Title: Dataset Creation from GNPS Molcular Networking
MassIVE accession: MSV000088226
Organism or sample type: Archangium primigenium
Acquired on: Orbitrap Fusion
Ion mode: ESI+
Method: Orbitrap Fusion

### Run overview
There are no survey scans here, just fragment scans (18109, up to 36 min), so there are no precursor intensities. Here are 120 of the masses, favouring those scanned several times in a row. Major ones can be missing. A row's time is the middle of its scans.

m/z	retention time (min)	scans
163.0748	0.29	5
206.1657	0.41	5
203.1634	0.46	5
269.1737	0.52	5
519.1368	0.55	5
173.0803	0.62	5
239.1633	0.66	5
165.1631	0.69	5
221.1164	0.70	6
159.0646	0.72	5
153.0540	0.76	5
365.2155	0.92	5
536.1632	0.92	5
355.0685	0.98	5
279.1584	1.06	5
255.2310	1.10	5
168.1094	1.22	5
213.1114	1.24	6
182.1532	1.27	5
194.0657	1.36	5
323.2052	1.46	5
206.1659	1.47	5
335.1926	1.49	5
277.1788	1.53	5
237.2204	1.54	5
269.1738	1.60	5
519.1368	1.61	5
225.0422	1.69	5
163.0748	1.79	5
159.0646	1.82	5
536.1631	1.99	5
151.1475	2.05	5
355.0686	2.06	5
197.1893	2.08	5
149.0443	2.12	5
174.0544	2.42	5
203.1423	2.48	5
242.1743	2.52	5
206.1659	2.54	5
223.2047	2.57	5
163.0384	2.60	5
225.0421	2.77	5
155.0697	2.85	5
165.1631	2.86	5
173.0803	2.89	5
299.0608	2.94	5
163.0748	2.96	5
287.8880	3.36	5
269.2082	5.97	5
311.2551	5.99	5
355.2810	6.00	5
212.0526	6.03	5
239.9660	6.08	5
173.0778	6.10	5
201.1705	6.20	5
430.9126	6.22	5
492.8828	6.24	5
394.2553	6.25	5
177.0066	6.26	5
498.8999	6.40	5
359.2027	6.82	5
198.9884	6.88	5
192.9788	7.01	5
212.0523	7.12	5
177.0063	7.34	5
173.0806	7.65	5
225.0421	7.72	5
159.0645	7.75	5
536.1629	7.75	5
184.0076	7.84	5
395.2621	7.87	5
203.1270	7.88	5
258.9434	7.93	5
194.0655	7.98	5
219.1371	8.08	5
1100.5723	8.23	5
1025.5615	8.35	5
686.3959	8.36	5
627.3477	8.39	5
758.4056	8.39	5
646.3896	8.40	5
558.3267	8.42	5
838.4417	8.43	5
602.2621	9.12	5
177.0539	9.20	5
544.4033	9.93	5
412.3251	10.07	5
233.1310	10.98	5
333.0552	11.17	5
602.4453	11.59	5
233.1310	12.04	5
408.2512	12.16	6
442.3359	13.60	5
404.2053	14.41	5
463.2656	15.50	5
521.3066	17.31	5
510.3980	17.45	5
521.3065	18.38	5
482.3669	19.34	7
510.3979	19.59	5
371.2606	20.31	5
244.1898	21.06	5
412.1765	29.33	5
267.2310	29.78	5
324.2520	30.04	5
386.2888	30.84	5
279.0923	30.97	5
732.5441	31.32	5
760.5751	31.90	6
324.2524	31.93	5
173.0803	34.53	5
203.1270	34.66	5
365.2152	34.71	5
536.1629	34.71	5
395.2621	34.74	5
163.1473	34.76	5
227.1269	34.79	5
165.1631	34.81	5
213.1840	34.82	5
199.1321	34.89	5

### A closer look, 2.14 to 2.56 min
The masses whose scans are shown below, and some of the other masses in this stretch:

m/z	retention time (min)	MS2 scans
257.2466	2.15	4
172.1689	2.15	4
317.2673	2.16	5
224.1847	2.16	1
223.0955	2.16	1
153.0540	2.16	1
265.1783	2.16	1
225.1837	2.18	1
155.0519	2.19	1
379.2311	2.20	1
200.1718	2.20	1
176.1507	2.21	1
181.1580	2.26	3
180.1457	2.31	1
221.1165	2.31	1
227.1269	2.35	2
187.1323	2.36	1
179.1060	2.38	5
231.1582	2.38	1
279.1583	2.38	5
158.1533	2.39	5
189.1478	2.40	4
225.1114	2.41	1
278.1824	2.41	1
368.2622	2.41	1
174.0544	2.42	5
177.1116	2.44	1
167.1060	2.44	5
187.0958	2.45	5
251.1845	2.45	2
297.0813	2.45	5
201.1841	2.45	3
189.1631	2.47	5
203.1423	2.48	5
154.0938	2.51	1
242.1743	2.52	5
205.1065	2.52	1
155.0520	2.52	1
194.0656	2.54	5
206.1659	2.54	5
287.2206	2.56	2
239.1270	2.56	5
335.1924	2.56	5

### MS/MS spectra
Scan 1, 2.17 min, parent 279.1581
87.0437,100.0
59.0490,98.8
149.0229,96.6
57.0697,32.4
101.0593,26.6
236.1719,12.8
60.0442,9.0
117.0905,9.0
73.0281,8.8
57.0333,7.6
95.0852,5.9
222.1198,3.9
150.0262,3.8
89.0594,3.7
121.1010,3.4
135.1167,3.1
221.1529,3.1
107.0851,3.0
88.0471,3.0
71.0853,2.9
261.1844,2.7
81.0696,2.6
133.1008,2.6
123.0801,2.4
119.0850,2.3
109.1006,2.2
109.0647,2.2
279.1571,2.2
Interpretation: Ion C16H23O4+, likely [M+H]+ of C16H22O4; structure open.
Fragment ions: 279.1571 C16H23O4+ (precursor) | 149.0229 C8H5O3+ | 117.0905 C6H13O2+ | 101.0593 C5H9O2+ | 95.0852 C7H11+ | 87.0437 C4H7O2+ | 73.0281 C3H5O2+ | 59.0490 C3H7O+ | 57.0697 C4H9+ | 57.0333 C3H5O+

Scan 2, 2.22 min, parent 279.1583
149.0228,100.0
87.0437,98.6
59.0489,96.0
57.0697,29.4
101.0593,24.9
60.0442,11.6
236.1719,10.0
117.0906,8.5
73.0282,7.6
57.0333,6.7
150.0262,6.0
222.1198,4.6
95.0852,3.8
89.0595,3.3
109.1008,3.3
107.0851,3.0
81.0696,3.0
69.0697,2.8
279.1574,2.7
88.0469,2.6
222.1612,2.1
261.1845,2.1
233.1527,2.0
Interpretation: Ion C16H23O4+, likely [M+H]+ of C16H22O4; structure open. Class: Benzene and substituted derivatives.
Fragment ions: 279.1574 C16H23O4+ (precursor) | 149.0228 C8H5O3+ | 117.0906 C6H13O2+ | 101.0593 C5H9O2+ | 87.0437 C4H7O2+ | 73.0282 C3H5O2+ | 59.0489 C3H7O+ | 57.0697 C4H9+ | 57.0333 C3H5O+

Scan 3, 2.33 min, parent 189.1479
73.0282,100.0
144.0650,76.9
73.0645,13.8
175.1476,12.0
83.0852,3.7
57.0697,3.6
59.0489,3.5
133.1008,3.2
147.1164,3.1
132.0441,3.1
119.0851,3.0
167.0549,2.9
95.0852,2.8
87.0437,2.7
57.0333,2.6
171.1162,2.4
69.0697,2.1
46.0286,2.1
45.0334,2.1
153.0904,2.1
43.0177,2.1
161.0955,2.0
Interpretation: Ion C10H21O3+, likely [M+H]+ of C10H20O3; structure open.
Fragment ions: 73.0645 C4H9O+ | 73.0282 C3H5O2+

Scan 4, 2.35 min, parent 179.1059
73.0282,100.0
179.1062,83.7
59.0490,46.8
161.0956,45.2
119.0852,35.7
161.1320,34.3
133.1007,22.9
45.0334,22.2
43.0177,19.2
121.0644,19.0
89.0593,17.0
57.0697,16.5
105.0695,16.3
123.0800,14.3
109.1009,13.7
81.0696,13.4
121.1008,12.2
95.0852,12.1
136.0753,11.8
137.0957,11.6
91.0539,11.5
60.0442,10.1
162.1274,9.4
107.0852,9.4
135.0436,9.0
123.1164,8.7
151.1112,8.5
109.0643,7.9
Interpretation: The ion is C11H15O2+.
Fragment ions: 179.1062 C11H15O2+ (precursor) | 161.0956 C11H13O+ | 151.1112 C10H15O+ | 137.0957 C9H13O+ | 135.0436 C8H7O2+ | 123.1164 C9H15+ | 123.0800 C8H11O+ | 121.1008 C9H13+ | 121.0644 C8H9O+ | 119.0852 C9H11+ | 109.1009 C8H13+ | 109.0643 C7H9O+ | 107.0852 C8H11+ | 105.0695 C8H9+ | 95.0852 C7H11+ | 91.0539 C7H7+ | 81.0696 C6H9+ | 73.0282 C3H5O2+ | 59.0490 C3H7O+ | 57.0697 C4H9+ | 45.0334 C2H5O+ | 43.0177 C2H3O+

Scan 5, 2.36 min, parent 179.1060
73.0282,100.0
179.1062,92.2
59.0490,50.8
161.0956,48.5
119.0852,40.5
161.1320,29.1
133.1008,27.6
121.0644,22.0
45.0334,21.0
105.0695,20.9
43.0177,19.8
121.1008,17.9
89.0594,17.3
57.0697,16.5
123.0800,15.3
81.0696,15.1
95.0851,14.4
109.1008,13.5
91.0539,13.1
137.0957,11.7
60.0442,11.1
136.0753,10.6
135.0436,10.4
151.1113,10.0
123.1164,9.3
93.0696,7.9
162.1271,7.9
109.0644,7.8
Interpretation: The ion is C11H15O2+.
Fragment ions: 179.1062 C11H15O2+ (precursor) | 161.0956 C11H13O+ | 151.1113 C10H15O+ | 137.0957 C9H13O+ | 135.0436 C8H7O2+ | 123.1164 C9H15+ | 123.0800 C8H11O+ | 121.1008 C9H13+ | 121.0644 C8H9O+ | 119.0852 C9H11+ | 109.1008 C8H13+ | 109.0644 C7H9O+ | 105.0695 C8H9+ | 95.0851 C7H11+ | 93.0696 C7H9+ | 91.0539 C7H7+ | 81.0696 C6H9+ | 73.0282 C3H5O2+ | 59.0490 C3H7O+ | 57.0697 C4H9+ | 45.0334 C2H5O+ | 43.0177 C2H3O+

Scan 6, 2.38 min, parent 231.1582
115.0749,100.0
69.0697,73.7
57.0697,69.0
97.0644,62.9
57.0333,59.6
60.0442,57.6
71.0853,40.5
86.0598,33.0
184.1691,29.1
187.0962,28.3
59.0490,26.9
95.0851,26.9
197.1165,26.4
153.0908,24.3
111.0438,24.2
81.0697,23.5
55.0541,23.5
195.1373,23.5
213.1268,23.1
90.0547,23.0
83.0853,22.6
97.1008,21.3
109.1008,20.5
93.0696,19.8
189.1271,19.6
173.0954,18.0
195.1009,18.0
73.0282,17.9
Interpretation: Ion C12H23O4+, likely [M+H]+ of C12H22O4; structure open.
Fragment ions: 197.1165 C11H17O3+ | 195.1373 C12H19O2+ | 187.0962 C9H15O4+ | 153.0908 C9H13O2+ | 115.0749 C6H11O2+ | 111.0438 C6H7O2+ | 109.1008 C8H13+ | 97.1008 C7H13+ | 97.0644 C6H9O+ | 95.0851 C7H11+ | 93.0696 C7H9+ | 83.0853 C6H11+ | 81.0697 C6H9+ | 73.0282 C3H5O2+ | 71.0853 C5H11+ | 69.0697 C5H9+ | 59.0490 C3H7O+ | 57.0697 C4H9+ | 57.0333 C3H5O+ | 55.0541 C4H7+

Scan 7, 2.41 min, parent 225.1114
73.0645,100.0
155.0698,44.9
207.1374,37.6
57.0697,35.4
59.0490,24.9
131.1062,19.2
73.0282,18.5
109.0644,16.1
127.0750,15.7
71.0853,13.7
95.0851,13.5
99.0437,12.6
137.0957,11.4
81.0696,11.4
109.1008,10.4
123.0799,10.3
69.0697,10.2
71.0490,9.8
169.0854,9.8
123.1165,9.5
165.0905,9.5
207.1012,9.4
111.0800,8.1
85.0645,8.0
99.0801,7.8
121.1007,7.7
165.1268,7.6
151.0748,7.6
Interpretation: Ion C12H17O4+, likely [M+H]+ of C12H16O4; structure open.
Fragment ions: 207.1012 C12H15O3+ | 169.0854 C9H13O3+ | 165.0905 C10H13O2+ | 155.0698 C8H11O3+ | 151.0748 C9H11O2+ | 137.0957 C9H13O+ | 127.0750 C7H11O2+ | 123.1165 C9H15+ | 123.0799 C8H11O+ | 121.1007 C9H13+ | 111.0800 C7H11O+ | 109.1008 C8H13+ | 109.0644 C7H9O+ | 99.0801 C6H11O+ | 99.0437 C5H7O2+ | 95.0851 C7H11+ | 85.0645 C5H9O+ | 81.0696 C6H9+ | 73.0645 C4H9O+ | 73.0282 C3H5O2+ | 71.0853 C5H11+ | 71.0490 C4H7O+ | 69.0697 C5H9+ | 59.0490 C3H7O+ | 57.0697 C4H9+

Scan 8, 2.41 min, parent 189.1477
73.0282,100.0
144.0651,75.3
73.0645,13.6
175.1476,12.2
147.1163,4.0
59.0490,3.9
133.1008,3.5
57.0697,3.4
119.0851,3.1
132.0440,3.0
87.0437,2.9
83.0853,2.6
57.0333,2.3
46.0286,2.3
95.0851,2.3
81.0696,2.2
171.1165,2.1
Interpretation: Ion C10H21O3+, likely [M+H]+ of C10H20O3; structure open.
Fragment ions: 73.0645 C4H9O+ | 73.0282 C3H5O2+

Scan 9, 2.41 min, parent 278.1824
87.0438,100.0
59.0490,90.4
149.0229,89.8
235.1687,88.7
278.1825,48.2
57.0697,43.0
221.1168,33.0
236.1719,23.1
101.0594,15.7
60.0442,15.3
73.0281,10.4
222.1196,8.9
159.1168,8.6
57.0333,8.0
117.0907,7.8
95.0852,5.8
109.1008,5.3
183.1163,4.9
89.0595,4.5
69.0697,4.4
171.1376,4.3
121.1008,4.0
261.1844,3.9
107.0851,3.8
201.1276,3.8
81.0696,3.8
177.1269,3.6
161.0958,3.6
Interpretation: Tentative composition C17H25O3+. What was isolated is the M+1 isotope of that ion.

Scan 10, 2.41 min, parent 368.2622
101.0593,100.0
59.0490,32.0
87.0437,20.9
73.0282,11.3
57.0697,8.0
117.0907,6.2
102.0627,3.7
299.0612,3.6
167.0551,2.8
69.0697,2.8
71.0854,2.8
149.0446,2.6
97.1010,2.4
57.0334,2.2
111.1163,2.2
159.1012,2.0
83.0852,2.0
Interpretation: Ion C17H38NO7+, likely [M+NH4]+ of C17H34O7; structure open.
Fragment ions: 117.0907 C6H13O2+ | 101.0593 C5H9O2+ | 87.0437 C4H7O2+ | 73.0282 C3H5O2+ | 59.0490 C3H7O+ | 57.0697 C4H9+

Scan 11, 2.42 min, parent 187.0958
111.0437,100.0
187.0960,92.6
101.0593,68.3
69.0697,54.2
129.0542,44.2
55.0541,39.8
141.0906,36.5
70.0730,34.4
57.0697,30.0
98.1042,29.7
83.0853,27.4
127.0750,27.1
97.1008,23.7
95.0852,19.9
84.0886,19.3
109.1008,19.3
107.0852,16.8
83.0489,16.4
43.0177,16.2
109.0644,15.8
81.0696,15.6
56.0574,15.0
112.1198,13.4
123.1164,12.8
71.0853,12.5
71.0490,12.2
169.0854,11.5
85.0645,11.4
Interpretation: The ion is C9H15O4+.
Fragment ions: 187.0960 C9H15O4+ (precursor) | 169.0854 C9H13O3+ | 141.0906 C8H13O2+ | 129.0542 C6H9O3+ | 127.0750 C7H11O2+ | 111.0437 C6H7O2+ | 109.1008 C8H13+ | 109.0644 C7H9O+ | 107.0852 C8H11+ | 101.0593 C5H9O2+ | 97.1008 C7H13+ | 95.0852 C7H11+ | 85.0645 C5H9O+ | 83.0853 C6H11+ | 83.0489 C5H7O+ | 81.0696 C6H9+ | 71.0853 C5H11+ | 71.0490 C4H7O+ | 69.0697 C5H9+ | 57.0697 C4H9+ | 55.0541 C4H7+ | 43.0177 C2H3O+

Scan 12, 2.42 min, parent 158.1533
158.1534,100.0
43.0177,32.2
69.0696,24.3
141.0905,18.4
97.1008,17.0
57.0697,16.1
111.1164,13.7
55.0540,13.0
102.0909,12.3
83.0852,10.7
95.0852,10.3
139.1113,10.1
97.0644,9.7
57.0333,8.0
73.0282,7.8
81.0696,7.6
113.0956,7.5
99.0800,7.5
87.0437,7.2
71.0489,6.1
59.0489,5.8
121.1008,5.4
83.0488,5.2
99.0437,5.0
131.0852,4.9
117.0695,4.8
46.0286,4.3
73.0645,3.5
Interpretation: Ion C9H20NO+, likely [M+H]+ of C9H19NO; structure open.
Fragment ions: 158.1534 C9H20NO+ (precursor) | 113.0956 C7H13O+ | 111.1164 C8H15+ | 102.0909 C5H12NO+ | 99.0800 C6H11O+ | 97.1008 C7H13+ | 95.0852 C7H11+ | 83.0852 C6H11+ | 83.0488 C5H7O+ | 81.0696 C6H9+ | 73.0645 C4H9O+ | 71.0489 C4H7O+ | 69.0696 C5H9+ | 59.0489 C3H7O+ | 57.0697 C4H9+ | 57.0333 C3H5O+ | 55.0540 C4H7+ | 46.0286 CH4NO+ | 43.0177 C2H3O+

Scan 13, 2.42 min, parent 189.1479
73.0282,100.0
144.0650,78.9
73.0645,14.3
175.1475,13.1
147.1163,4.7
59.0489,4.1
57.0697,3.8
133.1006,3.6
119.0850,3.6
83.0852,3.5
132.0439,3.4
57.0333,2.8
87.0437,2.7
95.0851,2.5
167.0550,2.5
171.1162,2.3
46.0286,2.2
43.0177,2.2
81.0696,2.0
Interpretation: Ion C10H21O3+, likely [M+H]+ of C10H20O3; structure open.
Fragment ions: 73.0645 C4H9O+ | 73.0282 C3H5O2+ | 59.0489 C3H7O+

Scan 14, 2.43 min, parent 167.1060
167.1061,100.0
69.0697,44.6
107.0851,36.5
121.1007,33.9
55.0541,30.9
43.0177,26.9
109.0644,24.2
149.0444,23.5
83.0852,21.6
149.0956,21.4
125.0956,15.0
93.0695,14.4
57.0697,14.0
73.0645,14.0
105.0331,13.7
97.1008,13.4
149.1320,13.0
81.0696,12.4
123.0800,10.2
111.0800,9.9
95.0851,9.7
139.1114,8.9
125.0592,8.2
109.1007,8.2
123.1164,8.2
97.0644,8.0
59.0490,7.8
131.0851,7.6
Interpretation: The ion is C10H15O2+.
Fragment ions: 167.1061 C10H15O2+ (precursor) | 149.0956 C10H13O+ | 139.1114 C9H15O+ | 131.0851 C10H11+ | 125.0956 C8H13O+ | 125.0592 C7H9O2+ | 123.1164 C9H15+ | 123.0800 C8H11O+ | 121.1007 C9H13+ | 111.0800 C7H11O+ | 109.1007 C8H13+ | 109.0644 C7H9O+ | 107.0851 C8H11+ | 105.0331 C7H5O+ | 97.1008 C7H13+ | 97.0644 C6H9O+ | 95.0851 C7H11+ | 93.0695 C7H9+ | 83.0852 C6H11+ | 81.0696 C6H9+ | 73.0645 C4H9O+ | 69.0697 C5H9+ | 59.0490 C3H7O+ | 57.0697 C4H9+ | 55.0541 C4H7+ | 43.0177 C2H3O+

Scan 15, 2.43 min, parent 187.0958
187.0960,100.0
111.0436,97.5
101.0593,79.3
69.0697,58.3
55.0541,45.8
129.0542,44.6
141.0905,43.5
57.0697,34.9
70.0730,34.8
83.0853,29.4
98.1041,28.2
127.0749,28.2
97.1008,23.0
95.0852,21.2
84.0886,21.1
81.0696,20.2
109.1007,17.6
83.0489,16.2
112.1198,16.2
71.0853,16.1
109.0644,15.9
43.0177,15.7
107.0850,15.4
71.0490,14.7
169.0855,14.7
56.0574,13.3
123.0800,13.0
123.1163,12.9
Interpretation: The ion is C9H15O4+.
Fragment ions: 187.0960 C9H15O4+ (precursor) | 169.0855 C9H13O3+ | 141.0905 C8H13O2+ | 129.0542 C6H9O3+ | 127.0749 C7H11O2+ | 123.0800 C8H11O+ | 111.0436 C6H7O2+ | 109.1007 C8H13+ | 109.0644 C7H9O+ | 107.0850 C8H11+ | 101.0593 C5H9O2+ | 97.1008 C7H13+ | 95.0852 C7H11+ | 83.0853 C6H11+ | 83.0489 C5H7O+ | 81.0696 C6H9+ | 71.0853 C5H11+ | 71.0490 C4H7O+ | 69.0697 C5H9+ | 57.0697 C4H9+ | 55.0541 C4H7+ | 43.0177 C2H3O+

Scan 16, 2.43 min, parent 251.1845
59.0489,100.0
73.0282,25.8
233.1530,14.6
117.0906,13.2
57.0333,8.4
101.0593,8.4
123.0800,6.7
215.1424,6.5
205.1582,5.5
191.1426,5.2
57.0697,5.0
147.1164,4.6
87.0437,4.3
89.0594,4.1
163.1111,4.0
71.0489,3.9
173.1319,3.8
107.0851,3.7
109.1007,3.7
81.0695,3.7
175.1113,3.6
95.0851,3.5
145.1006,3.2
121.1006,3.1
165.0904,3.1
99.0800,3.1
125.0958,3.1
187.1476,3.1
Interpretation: Ion C12H27O5+, likely [M+H]+ of C12H26O5; structure open. Class: Organooxygen compounds.
Ranked candidates for C12H26O5 [M+H]+: 42% Tetrapropylene glycol, CC(O)COC(C)COC(C)COC(C)CO | 6% CC(O)COC(C)COCC(C)OCC(C)O | 6% CCC(O)OC(C)COCC(C)OC(O)CC | 3% CC(O)COCC(C)OC(C)COCC(C)O | 3% 3-[3-[3-(3-hydroxypropoxy)propoxy]propoxy]propan-1-ol, OCCCOCCCOCCCOCCCO | 40% something else
Fragment ions: 147.1164 C11H15+ | 123.0800 C8H11O+ | 117.0906 C6H13O2+ | 101.0593 C5H9O2+ | 89.0594 C4H9O2+ | 87.0437 C4H7O2+ | 73.0282 C3H5O2+ | 59.0489 C3H7O+ | 57.0697 C4H9+ | 57.0333 C3H5O+

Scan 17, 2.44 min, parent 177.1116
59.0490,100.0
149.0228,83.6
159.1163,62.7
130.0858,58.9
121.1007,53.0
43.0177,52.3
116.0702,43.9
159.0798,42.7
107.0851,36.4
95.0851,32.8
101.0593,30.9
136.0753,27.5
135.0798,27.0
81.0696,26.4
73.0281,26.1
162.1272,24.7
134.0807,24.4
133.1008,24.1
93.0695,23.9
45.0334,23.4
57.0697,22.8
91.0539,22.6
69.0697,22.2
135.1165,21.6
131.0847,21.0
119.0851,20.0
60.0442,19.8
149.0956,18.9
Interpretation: Ion C8H17O4+, likely [M+H]+ of C8H16O4; structure open.

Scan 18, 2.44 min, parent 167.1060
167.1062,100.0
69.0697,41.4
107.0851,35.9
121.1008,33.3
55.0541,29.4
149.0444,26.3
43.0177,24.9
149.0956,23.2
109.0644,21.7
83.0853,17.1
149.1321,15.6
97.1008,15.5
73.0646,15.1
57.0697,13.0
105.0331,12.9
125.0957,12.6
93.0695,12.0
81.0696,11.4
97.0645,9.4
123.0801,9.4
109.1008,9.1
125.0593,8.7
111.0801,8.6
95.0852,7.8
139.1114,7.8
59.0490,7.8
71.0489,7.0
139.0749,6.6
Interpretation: The ion is C10H15O2+.
Fragment ions: 167.1062 C10H15O2+ (precursor) | 149.0956 C10H13O+ | 139.1114 C9H15O+ | 139.0749 C8H11O2+ | 125.0957 C8H13O+ | 125.0593 C7H9O2+ | 123.0801 C8H11O+ | 121.1008 C9H13+ | 111.0801 C7H11O+ | 109.1008 C8H13+ | 109.0644 C7H9O+ | 107.0851 C8H11+ | 105.0331 C7H5O+ | 97.1008 C7H13+ | 97.0645 C6H9O+ | 95.0852 C7H11+ | 93.0695 C7H9+ | 83.0853 C6H11+ | 81.0696 C6H9+ | 73.0646 C4H9O+ | 71.0489 C4H7O+ | 69.0697 C5H9+ | 59.0490 C3H7O+ | 57.0697 C4H9+ | 55.0541 C4H7+ | 43.0177 C2H3O+

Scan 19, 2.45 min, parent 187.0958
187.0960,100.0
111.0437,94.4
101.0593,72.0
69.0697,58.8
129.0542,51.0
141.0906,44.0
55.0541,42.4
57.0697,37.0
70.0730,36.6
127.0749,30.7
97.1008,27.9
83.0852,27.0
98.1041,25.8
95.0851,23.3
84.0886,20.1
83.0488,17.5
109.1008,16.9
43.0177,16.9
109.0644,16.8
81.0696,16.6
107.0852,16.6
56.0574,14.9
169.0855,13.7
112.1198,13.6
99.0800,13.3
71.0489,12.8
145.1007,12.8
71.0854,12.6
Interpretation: The ion is C9H15O4+.
Fragment ions: 187.0960 C9H15O4+ (precursor) | 169.0855 C9H13O3+ | 141.0906 C8H13O2+ | 129.0542 C6H9O3+ | 127.0749 C7H11O2+ | 111.0437 C6H7O2+ | 109.1008 C8H13+ | 109.0644 C7H9O+ | 107.0852 C8H11+ | 101.0593 C5H9O2+ | 99.0800 C6H11O+ | 97.1008 C7H13+ | 95.0851 C7H11+ | 83.0852 C6H11+ | 83.0488 C5H7O+ | 81.0696 C6H9+ | 71.0854 C5H11+ | 71.0489 C4H7O+ | 69.0697 C5H9+ | 57.0697 C4H9+ | 55.0541 C4H7+ | 43.0177 C2H3O+

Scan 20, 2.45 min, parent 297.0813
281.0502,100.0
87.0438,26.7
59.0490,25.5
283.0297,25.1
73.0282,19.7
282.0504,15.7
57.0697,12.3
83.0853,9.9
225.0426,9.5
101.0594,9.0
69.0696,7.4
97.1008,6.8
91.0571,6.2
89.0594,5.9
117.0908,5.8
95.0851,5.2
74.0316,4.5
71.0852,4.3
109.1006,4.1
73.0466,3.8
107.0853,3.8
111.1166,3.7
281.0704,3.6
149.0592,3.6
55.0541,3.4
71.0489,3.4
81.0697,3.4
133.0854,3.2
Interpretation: Small ions: 101.0594 C5H9O2+, 95.0851 C7H11+, 89.0594 C4H9O2+, 87.0438 C4H7O2+, 83.0853 C6H11+, 73.0282 C3H5O2+, 69.0696 C5H9+, 59.0490 C3H7O+, 57.0697 C4H9+.

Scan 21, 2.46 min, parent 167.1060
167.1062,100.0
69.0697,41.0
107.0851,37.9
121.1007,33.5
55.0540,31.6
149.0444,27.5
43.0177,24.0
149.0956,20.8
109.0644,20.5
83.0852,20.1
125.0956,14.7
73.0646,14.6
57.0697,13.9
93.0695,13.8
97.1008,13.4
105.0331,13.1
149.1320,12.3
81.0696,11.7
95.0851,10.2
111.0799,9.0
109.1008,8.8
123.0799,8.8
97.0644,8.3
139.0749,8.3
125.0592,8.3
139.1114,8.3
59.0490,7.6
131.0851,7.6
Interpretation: Ion C10H15O2+, likely [M+H]+ of C10H14O2; structure open.
Fragment ions: 167.1062 C10H15O2+ (precursor) | 149.0956 C10H13O+ | 139.1114 C9H15O+ | 139.0749 C8H11O2+ | 131.0851 C10H11+ | 125.0956 C8H13O+ | 125.0592 C7H9O2+ | 123.0799 C8H11O+ | 121.1007 C9H13+ | 111.0799 C7H11O+ | 109.1008 C8H13+ | 109.0644 C7H9O+ | 107.0851 C8H11+ | 105.0331 C7H5O+ | 97.1008 C7H13+ | 97.0644 C6H9O+ | 95.0851 C7H11+ | 93.0695 C7H9+ | 83.0852 C6H11+ | 81.0696 C6H9+ | 73.0646 C4H9O+ | 69.0697 C5H9+ | 59.0490 C3H7O+ | 57.0697 C4H9+ | 55.0540 C4H7+ | 43.0177 C2H3O+

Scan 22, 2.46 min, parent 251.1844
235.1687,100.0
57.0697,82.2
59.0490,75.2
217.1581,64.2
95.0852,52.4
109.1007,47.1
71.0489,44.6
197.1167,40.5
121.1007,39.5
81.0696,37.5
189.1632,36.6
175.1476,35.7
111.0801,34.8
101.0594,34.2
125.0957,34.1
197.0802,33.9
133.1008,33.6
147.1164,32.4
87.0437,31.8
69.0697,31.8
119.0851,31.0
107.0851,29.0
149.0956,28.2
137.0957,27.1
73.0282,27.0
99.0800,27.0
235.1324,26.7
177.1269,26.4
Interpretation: Tentative composition C12H27O5+.
Fragment ions: 149.0956 C10H13O+ | 147.1164 C11H15+ | 137.0957 C9H13O+ | 125.0957 C8H13O+ | 121.1007 C9H13+ | 119.0851 C9H11+ | 111.0801 C7H11O+ | 109.1007 C8H13+ | 107.0851 C8H11+ | 101.0594 C5H9O2+ | 99.0800 C6H11O+ | 95.0852 C7H11+ | 87.0437 C4H7O2+ | 81.0696 C6H9+ | 73.0282 C3H5O2+ | 71.0489 C4H7O+ | 69.0697 C5H9+ | 59.0490 C3H7O+ | 57.0697 C4H9+

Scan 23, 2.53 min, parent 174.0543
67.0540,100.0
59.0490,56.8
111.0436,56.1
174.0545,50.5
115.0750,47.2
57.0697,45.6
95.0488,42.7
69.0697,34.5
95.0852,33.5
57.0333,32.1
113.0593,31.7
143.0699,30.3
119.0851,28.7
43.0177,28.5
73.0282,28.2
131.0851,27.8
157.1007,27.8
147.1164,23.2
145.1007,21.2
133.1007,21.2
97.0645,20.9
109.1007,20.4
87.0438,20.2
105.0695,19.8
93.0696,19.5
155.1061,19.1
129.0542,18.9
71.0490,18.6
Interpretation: Tentative composition C10H8NO2+.

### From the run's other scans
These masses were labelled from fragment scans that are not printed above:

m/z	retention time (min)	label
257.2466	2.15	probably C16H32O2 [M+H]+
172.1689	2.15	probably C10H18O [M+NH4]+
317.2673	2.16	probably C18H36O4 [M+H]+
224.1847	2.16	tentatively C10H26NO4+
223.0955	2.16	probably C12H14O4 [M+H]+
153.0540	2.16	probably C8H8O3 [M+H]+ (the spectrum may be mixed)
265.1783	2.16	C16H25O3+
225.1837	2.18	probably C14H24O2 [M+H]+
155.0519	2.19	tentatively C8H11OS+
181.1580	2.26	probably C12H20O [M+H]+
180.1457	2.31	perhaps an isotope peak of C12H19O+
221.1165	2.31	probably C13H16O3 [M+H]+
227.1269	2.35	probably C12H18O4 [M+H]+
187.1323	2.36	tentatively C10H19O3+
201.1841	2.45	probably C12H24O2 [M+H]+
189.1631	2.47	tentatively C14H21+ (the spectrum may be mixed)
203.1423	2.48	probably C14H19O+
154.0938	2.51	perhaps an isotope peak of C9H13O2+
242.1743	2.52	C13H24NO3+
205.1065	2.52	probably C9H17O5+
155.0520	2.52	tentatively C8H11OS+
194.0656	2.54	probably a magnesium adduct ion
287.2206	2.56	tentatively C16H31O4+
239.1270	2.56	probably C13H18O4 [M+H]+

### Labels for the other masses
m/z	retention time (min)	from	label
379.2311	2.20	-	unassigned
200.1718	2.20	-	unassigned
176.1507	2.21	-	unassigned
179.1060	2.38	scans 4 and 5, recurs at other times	C11H15O2+ (perhaps background, or a peak's tail)
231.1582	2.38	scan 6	probably C12H22O4 [M+H]+
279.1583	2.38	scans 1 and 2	probably C16H22O4 [M+H]+
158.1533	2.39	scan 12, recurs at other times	probably C9H19NO [M+H]+ (perhaps background, or a peak's tail)
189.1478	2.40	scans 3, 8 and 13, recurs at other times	probably C10H20O3 [M+H]+ (perhaps background, or a peak's tail)
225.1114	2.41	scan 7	probably C12H16O4 [M+H]+
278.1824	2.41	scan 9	perhaps an isotope peak of C17H25O3+
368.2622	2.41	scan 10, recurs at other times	probably C17H34O7 [M+NH4]+ (perhaps background, or a peak's tail)
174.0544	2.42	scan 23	tentatively C10H8NO2+
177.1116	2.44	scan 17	probably C8H16O4 [M+H]+
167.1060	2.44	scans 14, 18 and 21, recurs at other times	probably C10H14O2 [M+H]+ (perhaps background, or a peak's tail)
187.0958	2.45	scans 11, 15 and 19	C9H15O4+
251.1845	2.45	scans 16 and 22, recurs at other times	probably C12H26O5 [M+H]+ (perhaps background, or a peak's tail)
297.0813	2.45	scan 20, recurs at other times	unassigned (perhaps background, or a peak's tail)
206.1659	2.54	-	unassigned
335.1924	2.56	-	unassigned